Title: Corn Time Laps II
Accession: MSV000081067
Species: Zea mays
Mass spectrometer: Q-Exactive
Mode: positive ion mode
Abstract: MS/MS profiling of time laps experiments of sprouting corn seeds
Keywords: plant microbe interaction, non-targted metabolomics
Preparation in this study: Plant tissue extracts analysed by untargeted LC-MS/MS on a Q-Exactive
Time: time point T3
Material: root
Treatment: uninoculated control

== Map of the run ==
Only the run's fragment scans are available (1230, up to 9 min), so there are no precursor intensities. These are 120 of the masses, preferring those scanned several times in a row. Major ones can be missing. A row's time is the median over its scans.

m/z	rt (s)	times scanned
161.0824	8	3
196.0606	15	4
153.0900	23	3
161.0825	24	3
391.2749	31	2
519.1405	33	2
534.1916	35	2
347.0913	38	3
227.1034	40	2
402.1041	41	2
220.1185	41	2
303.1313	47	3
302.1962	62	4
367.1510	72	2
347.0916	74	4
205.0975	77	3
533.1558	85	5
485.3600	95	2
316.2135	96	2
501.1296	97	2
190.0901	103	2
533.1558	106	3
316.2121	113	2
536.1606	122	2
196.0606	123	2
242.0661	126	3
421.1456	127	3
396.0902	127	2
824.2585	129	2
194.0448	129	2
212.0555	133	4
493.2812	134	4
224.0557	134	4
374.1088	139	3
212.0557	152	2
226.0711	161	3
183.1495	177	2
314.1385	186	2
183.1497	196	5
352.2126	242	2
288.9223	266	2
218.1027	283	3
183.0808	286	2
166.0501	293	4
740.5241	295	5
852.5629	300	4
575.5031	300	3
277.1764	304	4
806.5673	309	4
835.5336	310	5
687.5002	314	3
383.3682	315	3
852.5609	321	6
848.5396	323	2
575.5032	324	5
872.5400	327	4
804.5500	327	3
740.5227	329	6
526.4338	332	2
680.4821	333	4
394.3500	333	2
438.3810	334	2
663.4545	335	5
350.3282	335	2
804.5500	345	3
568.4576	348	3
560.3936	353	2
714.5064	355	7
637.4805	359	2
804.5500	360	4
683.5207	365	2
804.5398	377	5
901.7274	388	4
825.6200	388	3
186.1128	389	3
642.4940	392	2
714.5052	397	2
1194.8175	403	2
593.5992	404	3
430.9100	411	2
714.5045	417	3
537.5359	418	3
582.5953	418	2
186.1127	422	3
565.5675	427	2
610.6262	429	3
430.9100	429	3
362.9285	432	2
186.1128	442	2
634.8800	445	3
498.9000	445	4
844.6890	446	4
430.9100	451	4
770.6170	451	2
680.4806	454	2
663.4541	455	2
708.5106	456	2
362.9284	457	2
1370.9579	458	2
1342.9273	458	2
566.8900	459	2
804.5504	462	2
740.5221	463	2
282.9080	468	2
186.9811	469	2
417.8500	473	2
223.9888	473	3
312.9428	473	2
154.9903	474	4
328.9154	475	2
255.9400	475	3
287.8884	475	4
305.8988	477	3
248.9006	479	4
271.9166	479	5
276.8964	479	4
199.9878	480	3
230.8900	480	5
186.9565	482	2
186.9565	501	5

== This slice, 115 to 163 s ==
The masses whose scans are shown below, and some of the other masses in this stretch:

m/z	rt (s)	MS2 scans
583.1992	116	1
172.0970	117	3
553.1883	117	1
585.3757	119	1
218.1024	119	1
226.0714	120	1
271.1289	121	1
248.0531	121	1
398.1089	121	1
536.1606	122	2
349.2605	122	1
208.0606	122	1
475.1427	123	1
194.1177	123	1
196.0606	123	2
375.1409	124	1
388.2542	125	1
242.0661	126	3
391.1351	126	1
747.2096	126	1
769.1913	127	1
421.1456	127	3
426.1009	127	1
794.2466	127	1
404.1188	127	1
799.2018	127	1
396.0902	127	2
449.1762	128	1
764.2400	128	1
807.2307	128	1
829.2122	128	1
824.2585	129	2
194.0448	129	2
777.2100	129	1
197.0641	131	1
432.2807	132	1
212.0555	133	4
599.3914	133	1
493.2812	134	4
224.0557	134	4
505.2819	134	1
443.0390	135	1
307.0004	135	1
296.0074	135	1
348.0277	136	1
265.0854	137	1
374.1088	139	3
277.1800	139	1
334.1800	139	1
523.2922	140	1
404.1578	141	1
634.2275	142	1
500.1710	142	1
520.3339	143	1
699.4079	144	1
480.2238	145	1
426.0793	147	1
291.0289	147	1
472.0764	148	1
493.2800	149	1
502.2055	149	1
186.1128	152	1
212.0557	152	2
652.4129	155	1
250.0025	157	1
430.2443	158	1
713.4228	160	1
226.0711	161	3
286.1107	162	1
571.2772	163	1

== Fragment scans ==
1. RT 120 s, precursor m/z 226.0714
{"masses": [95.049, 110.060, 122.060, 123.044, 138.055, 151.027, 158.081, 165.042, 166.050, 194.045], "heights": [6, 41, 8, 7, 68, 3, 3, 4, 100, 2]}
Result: [M+H]+ of C10H11NO5; best candidate, uncertain: HDMBOA, COc1ccc2c(c1)OC(O)C(=O)N2OC. (p = 0.66).
Candidates for C10H11NO5 [M+H]+, with the chance of each: HDMBOA, COc1ccc2c(c1)OC(O)C(=O)N2OC (0.66); COC(=O)C(=O)Nc1cc(OC)ccc1O (in silico) (0.03); other (0.31)
Fragment ions: 166.050 C8H8NO3+ (C2H4O2 lost); 138.055 C7H8NO2+ (C3H4O3 lost); 123.044 C7H7O2+; 122.060 C7H8NO+; 110.060 C6H8NO+; 95.049 C6H7O+

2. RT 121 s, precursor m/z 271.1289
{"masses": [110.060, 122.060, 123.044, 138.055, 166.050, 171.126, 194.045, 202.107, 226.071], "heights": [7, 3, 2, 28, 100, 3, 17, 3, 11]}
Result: Tentative composition C12H19N2O5+. (p = 0.52).
Candidates for C12H15NO5 [M+NH4]+, with the chance of each: CCOC1Oc2cc(OC)ccc2N(OC)C1=O (in silico) (0.11); other (0.89)
Fragment ions: 226.071 C10H12NO5+ (C2H7N lost); 194.045 C9H8NO4+; 166.050 C8H8NO3+; 138.055 C7H8NO2+; 110.060 C6H8NO+

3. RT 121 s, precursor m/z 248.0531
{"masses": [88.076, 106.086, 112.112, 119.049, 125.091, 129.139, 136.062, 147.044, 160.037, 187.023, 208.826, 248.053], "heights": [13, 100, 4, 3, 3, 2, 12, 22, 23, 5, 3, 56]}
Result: Comes out with scan 1, and the two masses fit one molecule, C10H11NO5, as [M+H]+ there and [M+Na]+ here. So this ion is probably C10H11NNaO5+.

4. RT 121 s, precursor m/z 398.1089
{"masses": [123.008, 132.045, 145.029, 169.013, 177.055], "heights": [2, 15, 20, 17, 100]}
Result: Likely formula C17H16O10 ([M+NH4]+, ion C17H20NO10+). (p = 0.89). Likely class: Cinnamic acids and derivatives.
Candidates for C17H16O10 [M+NH4]+, with the chance of each: COc1cc(C=CC(=O)OC2C(O)C=C(C(=O)O)OC2C(=O)O)ccc1O (in silico) (0.16); other (0.84)
Fragment ions: 177.055 C10H9O3+; 169.013 C7H5O5+; 145.029 C9H5O2+

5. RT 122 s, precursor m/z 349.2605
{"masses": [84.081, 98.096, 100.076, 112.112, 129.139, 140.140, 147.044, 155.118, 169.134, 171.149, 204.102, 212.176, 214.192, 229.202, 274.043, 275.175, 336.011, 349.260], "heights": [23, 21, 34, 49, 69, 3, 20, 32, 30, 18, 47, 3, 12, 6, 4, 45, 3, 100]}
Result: Tentative composition C19H33N4O2+. (p = 0.61).
Candidates for C19H32N4O2 [M+H]+, with the chance of each: 8-(4-hydroxyphenyl)-1,5,9,13-tetrazacycloheptadecan-6-one, OC1=NCCCNCCCCNCCCNC(c2ccc(O)cc2)C1 (in silico) (0.09); 8-(3-hydroxyphenyl)-1,5,9,13-tetrazacycloheptadecan-6-one, O=C1CC(c2cccc(O)c2)NCCCNCCCCNCCCN1 (0.04); NCCCNCCCCNCCCNC(=O)C=Cc1ccc(O)cc1 (in silico) (0.03); other (0.84)
Fragment ions: 349.260 precursor; 275.175 C16H23N2O2+ (C3H10N2 lost); 229.202 C11H25N4O+; 214.192 C11H24N3O+; 212.176 C11H22N3O+; 204.102 C12H14NO2+; 171.149 C9H19N2O+; 169.134 C9H17N2O+; 155.118 C8H15N2O+; 147.044 C9H7O2+; 129.139 C7H17N2+; 112.112 C7H14N+; 100.076 C5H10NO+; 98.096 C6H12N+; 84.081 C5H10N+

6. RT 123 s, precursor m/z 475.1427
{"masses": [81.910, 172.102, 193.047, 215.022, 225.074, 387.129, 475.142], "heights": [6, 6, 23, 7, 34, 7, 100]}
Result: Likely formula C18H28O13 ([M+Na]+, ion C18H28NaO13+). This scan alone may not settle the call. (p = 0.90).
Fragment ions: 475.142 precursor; 387.129 C17H23O10+; 225.074 C9H14NaO5+; 193.047 C8H10NaO4+

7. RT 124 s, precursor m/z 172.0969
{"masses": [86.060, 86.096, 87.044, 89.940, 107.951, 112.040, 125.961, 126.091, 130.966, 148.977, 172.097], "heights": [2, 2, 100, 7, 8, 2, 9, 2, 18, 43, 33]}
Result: Ion formula C8H14NO3+; adduct and structure open. This scan alone may not settle the call. (p = 0.97).
Fragment ions: 172.097 precursor; 87.044 C4H7O2+ (C4H7NO lost)

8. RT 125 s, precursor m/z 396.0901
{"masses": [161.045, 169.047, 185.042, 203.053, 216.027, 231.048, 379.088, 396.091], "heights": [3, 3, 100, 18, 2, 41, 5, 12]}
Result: Likely DIMBOA + O-Hex, COc1ccc2c(c1)OC(OC1OC(CO)C(O)C(O)C1O)C(=O)N2O or a close isomer (C15H19NO10, [M+Na]+). (p = 0.86).
Fragment ions: 396.091 precursor; 231.048 C7H12NaO7+; 203.053 C6H12NaO6+; 185.042 C6H10NaO5+

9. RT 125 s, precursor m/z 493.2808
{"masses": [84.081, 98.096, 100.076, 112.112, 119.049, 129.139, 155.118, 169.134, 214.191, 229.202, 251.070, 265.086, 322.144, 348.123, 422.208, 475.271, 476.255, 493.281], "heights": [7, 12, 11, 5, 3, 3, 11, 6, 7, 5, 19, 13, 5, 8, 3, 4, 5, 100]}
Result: Tentatively O=C1C2c3cc(ccc3OC2c2ccc(O)cc2)C2CC(O)=NCCCN1CCCCNCCCN2 or a related isomer (C28H36N4O4, [M+H]+). (p = 0.50).
Candidates for C28H36N4O4 [M+H]+, with the chance of each: O=C1C2c3cc(ccc3OC2c2ccc(O)cc2)C2CC(O)=NCCCN1CCCCNCCCN2 (0.28); O=C1CC2NCCCNCCCCN(CCCN1)C(=O)C=Cc1ccc(O)c(c1)Oc1ccc2cc1 (0.17); O=C1CC2NCCCCNCCCN(CCCN1)C(=O)C1c3cc2ccc3OC1c1ccc(O)cc1 (0.05); O=C1CC2NCCCNCCCCN(CCCN1)C(=O)C1c3c(cccc32)OC1c1ccc(O)cc1 (0.04); other (0.46)
Fragment ions: 493.281 precursor; 476.255 C28H34N3O4+ (NH3 lost); 475.271 C28H35N4O3+ (H2O lost); 422.208 C24H28N3O4+ (C4H9N lost); 348.123 C21H18NO4+; 322.144 C20H20NO3+; 265.086 C17H13O3+; 251.070 C16H11O3+; 229.202 C11H25N4O+; 214.191 C11H24N3O+; 169.134 C9H17N2O+; 155.118 C8H15N2O+; 129.139 C7H17N2+; 119.049 C8H7O+; 112.112 C7H14N+; 100.076 C5H10NO+; 98.096 C6H12N+; 84.081 C5H10N+

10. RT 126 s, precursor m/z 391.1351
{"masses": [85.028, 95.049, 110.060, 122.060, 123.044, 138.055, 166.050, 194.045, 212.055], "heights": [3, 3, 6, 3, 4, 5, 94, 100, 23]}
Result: Comes out with scan 8, and the two masses fit one molecule, C15H19NO10, as [M+Na]+ there and [M+NH4]+ here. DIMBOA + O-Hex, COc1ccc2c(c1)OC(OC1OC(CO)C(O)C(O)C1O)C(=O)N2O or a close isomer (C15H19NO10, [M+NH4]+). (p = 0.90). Likely class: Organooxygen compounds.
Fragment ions: 212.055 C9H10NO5+; 194.045 C9H8NO4+; 166.050 C8H8NO3+; 138.055 C7H8NO2+; 110.060 C6H8NO+

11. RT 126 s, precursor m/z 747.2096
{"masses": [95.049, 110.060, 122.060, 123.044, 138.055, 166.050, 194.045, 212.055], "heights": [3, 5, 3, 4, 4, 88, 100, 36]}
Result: Tentative composition C30H39N2O20+. (p = 0.88). Likely class: Organooxygen compounds.
Fragment ions: 212.055 C9H10NO5+; 194.045 C9H8NO4+; 166.050 C8H8NO3+; 138.055 C7H8NO2+; 110.060 C6H8NO+

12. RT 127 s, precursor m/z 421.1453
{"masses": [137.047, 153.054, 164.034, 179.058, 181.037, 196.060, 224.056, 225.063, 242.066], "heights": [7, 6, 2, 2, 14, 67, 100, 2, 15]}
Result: Likely COc1ccc2c(c1OC)OC(OC1OC(CO)C(O)C(O)C1O)C(=O)N2O or a close isomer (C16H21NO11, [M+NH4]+). (p = 0.72). Likely class: Organooxygen compounds.
Fragment ions: 242.066 C10H12NO6+; 224.056 C10H10NO5+; 196.060 C9H10NO4+; 181.037 C8H7NO4+•; 153.054 C8H9O3+

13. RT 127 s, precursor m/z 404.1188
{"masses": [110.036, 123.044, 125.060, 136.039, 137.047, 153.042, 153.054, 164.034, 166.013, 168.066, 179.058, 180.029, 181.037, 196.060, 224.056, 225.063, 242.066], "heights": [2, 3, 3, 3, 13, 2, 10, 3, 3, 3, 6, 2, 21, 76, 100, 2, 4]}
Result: Appears at about the same time as scan 12, and the two masses fit one molecule, C16H21NO11, as [M+NH4]+ there and [M+H]+ here. Tentatively COc1ccc2c(c1OC)OC(OC1OC(CO)C(O)C(O)C1O)C(=O)N2O or a related isomer (C16H21NO11, [M+H]+). (p = 0.58). Likely class: Organooxygen compounds.
Fragment ions: 224.056 C10H10NO5+; 196.060 C9H10NO4+; 181.037 C8H7NO4+•; 153.054 C8H9O3+; 137.047 C7H7NO2+•

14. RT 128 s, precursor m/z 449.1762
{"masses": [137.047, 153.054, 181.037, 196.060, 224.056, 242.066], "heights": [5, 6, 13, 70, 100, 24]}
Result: Likely formula C18H25NO11 ([M+NH4]+, ion C18H29N2O11+). (p = 0.76).
Fragment ions: 242.066 C10H12NO6+; 224.056 C10H10NO5+; 196.060 C9H10NO4+; 181.037 C8H7NO4+•; 153.054 C8H9O3+

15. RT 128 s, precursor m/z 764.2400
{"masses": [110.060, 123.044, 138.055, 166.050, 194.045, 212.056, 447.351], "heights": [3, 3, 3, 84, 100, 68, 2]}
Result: Tentative composition C30H42N3O20+. This ion alone may not settle the call. (p = 0.58).
Fragment ions: 212.056 C9H10NO5+; 194.045 C9H8NO4+; 166.050 C8H8NO3+

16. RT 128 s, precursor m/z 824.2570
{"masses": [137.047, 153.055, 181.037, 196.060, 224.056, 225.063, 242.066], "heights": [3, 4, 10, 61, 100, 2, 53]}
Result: Comes out with scan 12, and the two masses fit one molecule, C16H21NO11, as [M+NH4]+ there and [2M+NH4]+ here. That would make the ion C32H46N3O22+.
Fragment ions: 242.066 C10H12NO6+; 224.056 C10H10NO5+; 196.060 C9H10NO4+; 153.055 C8H9O3+

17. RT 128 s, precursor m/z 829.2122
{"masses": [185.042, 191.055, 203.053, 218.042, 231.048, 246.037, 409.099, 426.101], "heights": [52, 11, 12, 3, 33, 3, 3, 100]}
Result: Elutes with scan 12, and together they fit one molecule, C16H21NO11, as [M+NH4]+ there and [2M+Na]+ here. So this ion is probably C32H42N2NaO22+.
Fragment ions: 231.048 C7H12NaO7+; 203.053 C6H12NaO6+; 191.055 C7H11O6+; 185.042 C6H10NaO5+

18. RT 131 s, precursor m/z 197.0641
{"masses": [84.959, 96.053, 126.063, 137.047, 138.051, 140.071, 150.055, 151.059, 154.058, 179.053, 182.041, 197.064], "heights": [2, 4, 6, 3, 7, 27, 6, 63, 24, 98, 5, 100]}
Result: Ion formula C9H10NO4+; adduct and structure open. What was isolated is the M+1 isotope of that ion.

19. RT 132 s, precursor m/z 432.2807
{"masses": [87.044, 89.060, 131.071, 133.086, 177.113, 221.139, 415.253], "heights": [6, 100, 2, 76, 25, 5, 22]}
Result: [M+NH4]+ of C18H38O10, probably Nonaethylene glycol, OCCOCCOCCOCCOCCOCCOCCOCCOCCO. (p = 0.88). Likely class: Organooxygen compounds.
Candidates for C18H38O10 [M+NH4]+, with the chance of each: Nonaethylene glycol, OCCOCCOCCOCCOCCOCCOCCOCCOCCO (0.88); other (0.12)
Fragment ions: 415.253 C18H39O10+ (NH3 lost); 221.139 C10H21O5+ from *CCOCCOCCOCCOCCO; 177.113 C8H17O4+ from *CCOCCOCCOCCO; 133.086 C6H13O3+ from *CCOCCOCCO; 89.060 C4H9O2+ from *CCOCCO; 87.044 C4H7O2+

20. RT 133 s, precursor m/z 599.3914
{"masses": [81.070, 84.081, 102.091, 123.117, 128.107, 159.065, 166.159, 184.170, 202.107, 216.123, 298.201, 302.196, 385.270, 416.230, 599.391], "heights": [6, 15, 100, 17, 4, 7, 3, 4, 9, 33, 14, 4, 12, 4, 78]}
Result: Formula candidates: C31H55N2O9+ 0.25. Small ions: 123.117 C9H15+, 84.081 C5H10N+, 81.070 C6H9+.

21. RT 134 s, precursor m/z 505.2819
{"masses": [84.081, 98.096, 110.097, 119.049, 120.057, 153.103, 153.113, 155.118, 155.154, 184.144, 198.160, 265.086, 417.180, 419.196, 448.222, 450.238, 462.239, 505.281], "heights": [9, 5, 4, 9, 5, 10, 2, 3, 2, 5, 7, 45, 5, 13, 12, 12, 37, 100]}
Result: Tentative composition C29H37N4O4+. (p = 0.59).
Fragment ions: 505.281 precursor; 462.239 C27H32N3O4+ (C2H5N lost); 450.238 C26H32N3O4+ (C3H5N lost); 448.222 C26H30N3O4+ (C3H7N lost); 419.196 C25H27N2O4+ (C4H10N2 lost); 417.180 C25H25N2O4+ (C4H12N2 lost); 265.086 C17H13O3+; 198.160 C10H20N3O+; 184.144 C9H18N3O+; 155.154 C9H19N2+; 155.118 C8H15N2O+; 153.103 C8H13N2O+; 120.057 C8H8O+•; 119.049 C8H7O+; 110.097 C7H12N+; 98.096 C6H12N+; 84.081 C5H10N+

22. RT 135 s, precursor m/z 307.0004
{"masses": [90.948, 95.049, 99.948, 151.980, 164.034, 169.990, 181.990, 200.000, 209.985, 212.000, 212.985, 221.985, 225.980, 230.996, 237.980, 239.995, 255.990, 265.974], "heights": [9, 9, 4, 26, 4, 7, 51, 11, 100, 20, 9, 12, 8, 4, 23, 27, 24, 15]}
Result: Likely iron adduct ion: FeC11H11N2O5+. (p = 0.84)

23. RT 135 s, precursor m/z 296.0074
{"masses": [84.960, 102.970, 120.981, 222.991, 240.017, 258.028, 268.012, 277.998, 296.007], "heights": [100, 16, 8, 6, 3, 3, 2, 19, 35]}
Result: Reads as inorganic or metal-containing ion. (p = 0.80)

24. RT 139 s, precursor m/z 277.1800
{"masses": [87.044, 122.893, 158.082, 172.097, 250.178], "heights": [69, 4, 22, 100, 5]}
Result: Small ions: 87.044 C4H7O2+.

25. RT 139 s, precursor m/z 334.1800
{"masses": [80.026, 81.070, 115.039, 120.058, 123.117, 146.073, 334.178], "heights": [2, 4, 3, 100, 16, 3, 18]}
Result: Likely formula C16H28ClNO4 ([M+H]+, ion C16H29ClNO4+). (p = 0.77).
Candidates for C16H28ClNO4 [M+H]+, with the chance of each: CC1(C)CC(OC(=O)CCCC(=O)O)CC(C)(C)N1CCCl (in silico) (0.14); other (0.86)
Fragment ions: 334.178 precursor; 123.117 C9H15+; 120.058 C5H11ClN+

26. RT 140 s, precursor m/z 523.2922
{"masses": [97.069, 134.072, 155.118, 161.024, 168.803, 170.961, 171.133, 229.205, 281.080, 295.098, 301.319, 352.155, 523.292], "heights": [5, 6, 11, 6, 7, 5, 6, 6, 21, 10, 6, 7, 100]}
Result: Likely formula C29H38N4O5 ([M+H]+, ion C29H39N4O5+). This scan alone may not settle the call. (p = 0.84).
Candidates for C29H38N4O5 [M+H]+, with the chance of each: Ephedradine B, COc1cc(C2Oc3ccc4cc3C2C(=O)N2CCCCNCCCNC4CC(O)=NCCC2)ccc1O (0.09); COc1cc2cc3c1OC(c1ccc(O)cc1)C3C(=O)N1CCCCNCCCNC2CC(=O)NCCC1 (0.05); COc1ccc(C2Oc3c(O)cc4cc3C2C(=O)N2CCCCNCCCNC4CC(=O)NCCC2)cc1 (in silico) (0.04); other (0.82)
Fragment ions: 523.292 precursor; 352.155 C21H22NO4+; 295.098 C18H15O4+; 281.080 C17H13O4+; 161.024 C9H5O3+; 155.118 C8H15N2O+; 134.072 C7H8N3+

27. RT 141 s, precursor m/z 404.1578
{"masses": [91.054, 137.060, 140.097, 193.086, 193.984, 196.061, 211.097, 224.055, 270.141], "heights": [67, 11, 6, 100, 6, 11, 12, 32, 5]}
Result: Tentative composition C17H26NO10+. This scan alone may not settle the call. (p = 0.54).
Fragment ions: 224.055 C10H10NO5+; 211.097 C11H15O4+; 196.061 C9H10NO4+; 193.086 C11H13O3+; 137.060 C8H9O2+; 91.054 C7H7+

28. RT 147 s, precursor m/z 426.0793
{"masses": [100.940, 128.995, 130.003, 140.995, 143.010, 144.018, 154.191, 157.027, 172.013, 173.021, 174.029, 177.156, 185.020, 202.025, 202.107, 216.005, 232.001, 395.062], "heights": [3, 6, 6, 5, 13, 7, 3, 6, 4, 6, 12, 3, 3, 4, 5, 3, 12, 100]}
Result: Formula candidates: C12H22NNaO12P+ 0.29.

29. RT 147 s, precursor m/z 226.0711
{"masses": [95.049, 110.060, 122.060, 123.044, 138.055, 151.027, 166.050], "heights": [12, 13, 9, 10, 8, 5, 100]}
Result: [M+H]+ of C10H11NO5; best candidate, uncertain: HDMBOA, COc1ccc2c(c1)OC(O)C(=O)N2OC. (p = 0.66).
Candidates for C10H11NO5 [M+H]+, with the chance of each: HDMBOA, COc1ccc2c(c1)OC(O)C(=O)N2OC (0.66); 4-hydroxy-2,7-dimethoxy-1,4-benzoxazin-3-one, COc1ccc2c(c1)OC(OC)C(=O)N2O (0.04); COC(=O)C(=O)Nc1cc(OC)ccc1O (in silico) (0.03); other (0.27)
Fragment ions: 166.050 C8H8NO3+ (C2H4O2 lost); 138.055 C7H8NO2+ (C3H4O3 lost); 123.044 C7H7O2+; 122.060 C7H8NO+; 110.060 C6H8NO+; 95.049 C6H7O+

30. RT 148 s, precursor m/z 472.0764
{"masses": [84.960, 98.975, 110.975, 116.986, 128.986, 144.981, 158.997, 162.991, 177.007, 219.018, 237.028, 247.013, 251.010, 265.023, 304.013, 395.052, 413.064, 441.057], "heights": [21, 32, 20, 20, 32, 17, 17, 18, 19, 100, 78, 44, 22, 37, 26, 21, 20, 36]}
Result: Reads as metal adduct ion. (p = 0.78)

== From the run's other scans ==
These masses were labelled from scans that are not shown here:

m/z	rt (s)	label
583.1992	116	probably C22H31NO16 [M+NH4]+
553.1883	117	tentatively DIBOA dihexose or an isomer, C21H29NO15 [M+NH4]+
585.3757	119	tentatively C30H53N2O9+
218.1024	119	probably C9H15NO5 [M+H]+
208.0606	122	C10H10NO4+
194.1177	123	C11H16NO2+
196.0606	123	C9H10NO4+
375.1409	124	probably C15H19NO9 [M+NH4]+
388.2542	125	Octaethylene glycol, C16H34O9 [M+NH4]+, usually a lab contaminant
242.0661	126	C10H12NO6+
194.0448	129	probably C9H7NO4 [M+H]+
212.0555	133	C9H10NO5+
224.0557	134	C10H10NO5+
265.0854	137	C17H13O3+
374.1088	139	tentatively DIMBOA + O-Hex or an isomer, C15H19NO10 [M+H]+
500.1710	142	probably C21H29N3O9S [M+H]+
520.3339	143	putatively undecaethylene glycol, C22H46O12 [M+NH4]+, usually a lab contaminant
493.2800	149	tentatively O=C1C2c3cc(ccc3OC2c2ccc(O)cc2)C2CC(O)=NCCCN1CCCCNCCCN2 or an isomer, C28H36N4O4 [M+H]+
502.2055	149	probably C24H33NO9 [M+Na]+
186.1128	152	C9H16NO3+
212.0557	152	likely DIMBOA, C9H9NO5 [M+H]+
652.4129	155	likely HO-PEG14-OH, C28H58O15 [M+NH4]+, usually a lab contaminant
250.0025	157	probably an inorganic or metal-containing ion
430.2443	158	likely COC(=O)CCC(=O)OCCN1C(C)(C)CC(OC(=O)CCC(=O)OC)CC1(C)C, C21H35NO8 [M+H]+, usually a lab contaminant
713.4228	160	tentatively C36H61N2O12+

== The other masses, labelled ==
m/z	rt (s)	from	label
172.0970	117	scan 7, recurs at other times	probably C8H14NO3+ (perhaps background, or a peak's tail)
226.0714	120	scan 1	tentatively HDMBOA, C10H11NO5 [M+H]+
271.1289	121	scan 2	tentatively C12H19N2O5+
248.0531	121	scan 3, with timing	probably [M+Na]+ of the molecule that gives 226.0714 (tentatively HDMBOA)
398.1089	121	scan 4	probably C17H16O10 [M+NH4]+
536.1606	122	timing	probably [M+H]+ of the molecule that gives 553.1883 (tentatively DIBOA dihexose or an isomer)
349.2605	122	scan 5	tentatively C19H33N4O2+
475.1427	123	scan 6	probably C18H28O13 [M+Na]+
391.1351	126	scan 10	DIMBOA + O-Hex or an isomer, C15H19NO10 [M+NH4]+
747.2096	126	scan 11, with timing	probably [2M+H]+ of the molecule that gives 391.1351 (DIMBOA + O-Hex or an isomer)
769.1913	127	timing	probably [2M+Na]+ of the molecule that gives 391.1351 (DIMBOA + O-Hex or an isomer)
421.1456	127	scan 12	likely COc1ccc2c(c1OC)OC(OC1OC(CO)C(O)C(O)C1O)C(=O)N2O or an isomer, C16H21NO11 [M+NH4]+
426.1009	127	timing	probably [M+Na]+ of the molecule that gives 421.1456 (C16H21NO11)
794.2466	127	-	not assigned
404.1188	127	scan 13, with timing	probably [M+H]+ of the molecule that gives 421.1456 (C16H21NO11)
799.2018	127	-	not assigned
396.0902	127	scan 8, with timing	probably [M+Na]+ of the molecule that gives 391.1351 (DIMBOA + O-Hex or an isomer)
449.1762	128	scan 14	probably C18H25NO11 [M+NH4]+
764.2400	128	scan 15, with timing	probably [2M+NH4]+ of the molecule that gives 391.1351 (DIMBOA + O-Hex or an isomer)
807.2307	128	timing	probably [2M+H]+ of the molecule that gives 421.1456 (C16H21NO11)
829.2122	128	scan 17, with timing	probably [2M+Na]+ of the molecule that gives 421.1456 (C16H21NO11)
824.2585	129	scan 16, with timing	probably [2M+NH4]+ of the molecule that gives 421.1456 (C16H21NO11)
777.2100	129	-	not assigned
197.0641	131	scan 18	perhaps an isotope peak of C9H10NO4+
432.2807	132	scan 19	likely Nonaethylene glycol, C18H38O10 [M+NH4]+, usually a lab contaminant
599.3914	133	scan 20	not assigned
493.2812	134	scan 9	tentatively O=C1C2c3cc(ccc3OC2c2ccc(O)cc2)C2CC(O)=NCCCN1CCCCNCCCN2 or an isomer, C28H36N4O4 [M+H]+
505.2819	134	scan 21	tentatively C29H37N4O4+
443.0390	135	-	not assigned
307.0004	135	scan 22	probably an iron adduct ion
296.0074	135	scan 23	probably an inorganic or metal-containing ion
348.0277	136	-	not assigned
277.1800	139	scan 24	not assigned
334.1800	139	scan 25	probably C16H28ClNO4 [M+H]+
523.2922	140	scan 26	probably C29H38N4O5 [M+H]+
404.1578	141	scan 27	tentatively C17H26NO10+
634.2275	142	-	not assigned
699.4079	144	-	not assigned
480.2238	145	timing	probably [M+H]+ of the molecule that gives 502.2055 (C24H33NO9)
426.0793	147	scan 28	not assigned
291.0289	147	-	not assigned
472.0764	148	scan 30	probably a metal adduct ion
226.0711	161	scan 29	tentatively HDMBOA, C10H11NO5 [M+H]+
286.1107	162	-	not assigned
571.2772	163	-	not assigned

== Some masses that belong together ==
- At 117 s, 2 masses probably come from one molecule, tentatively DIBOA dihexose or an isomer (C21H29NO15): 553.1883 [M+NH4]+ and 536.1606 [M+H]+.
- At 120 s, 2 masses probably come from one molecule, tentatively HDMBOA (C10H11NO5): 226.0714 [M+H]+ and 248.0531 [M+Na]+.
- At 126 s, 5 masses probably come from one molecule, DIMBOA + O-Hex or an isomer (C15H19NO10): 391.1351 [M+NH4]+, 396.0902 [M+Na]+, 747.2096 [2M+H]+, 769.1913 [2M+Na]+ and 764.2400 [2M+NH4]+.
- At 127 s, 6 masses probably come from one molecule, likely COc1ccc2c(c1OC)OC(OC1OC(CO)C(O)C(O)C1O)C(=O)N2O or an isomer (C16H21NO11): 421.1456 [M+NH4]+, 404.1188 [M+H]+, 426.1009 [M+Na]+, 807.2307 [2M+H]+, 829.2122 [2M+Na]+ and 824.2585 [2M+NH4]+.
- At 149 s, 2 masses probably come from one molecule, C24H33NO9: 502.2055 [M+Na]+ and 480.2238 [M+H]+.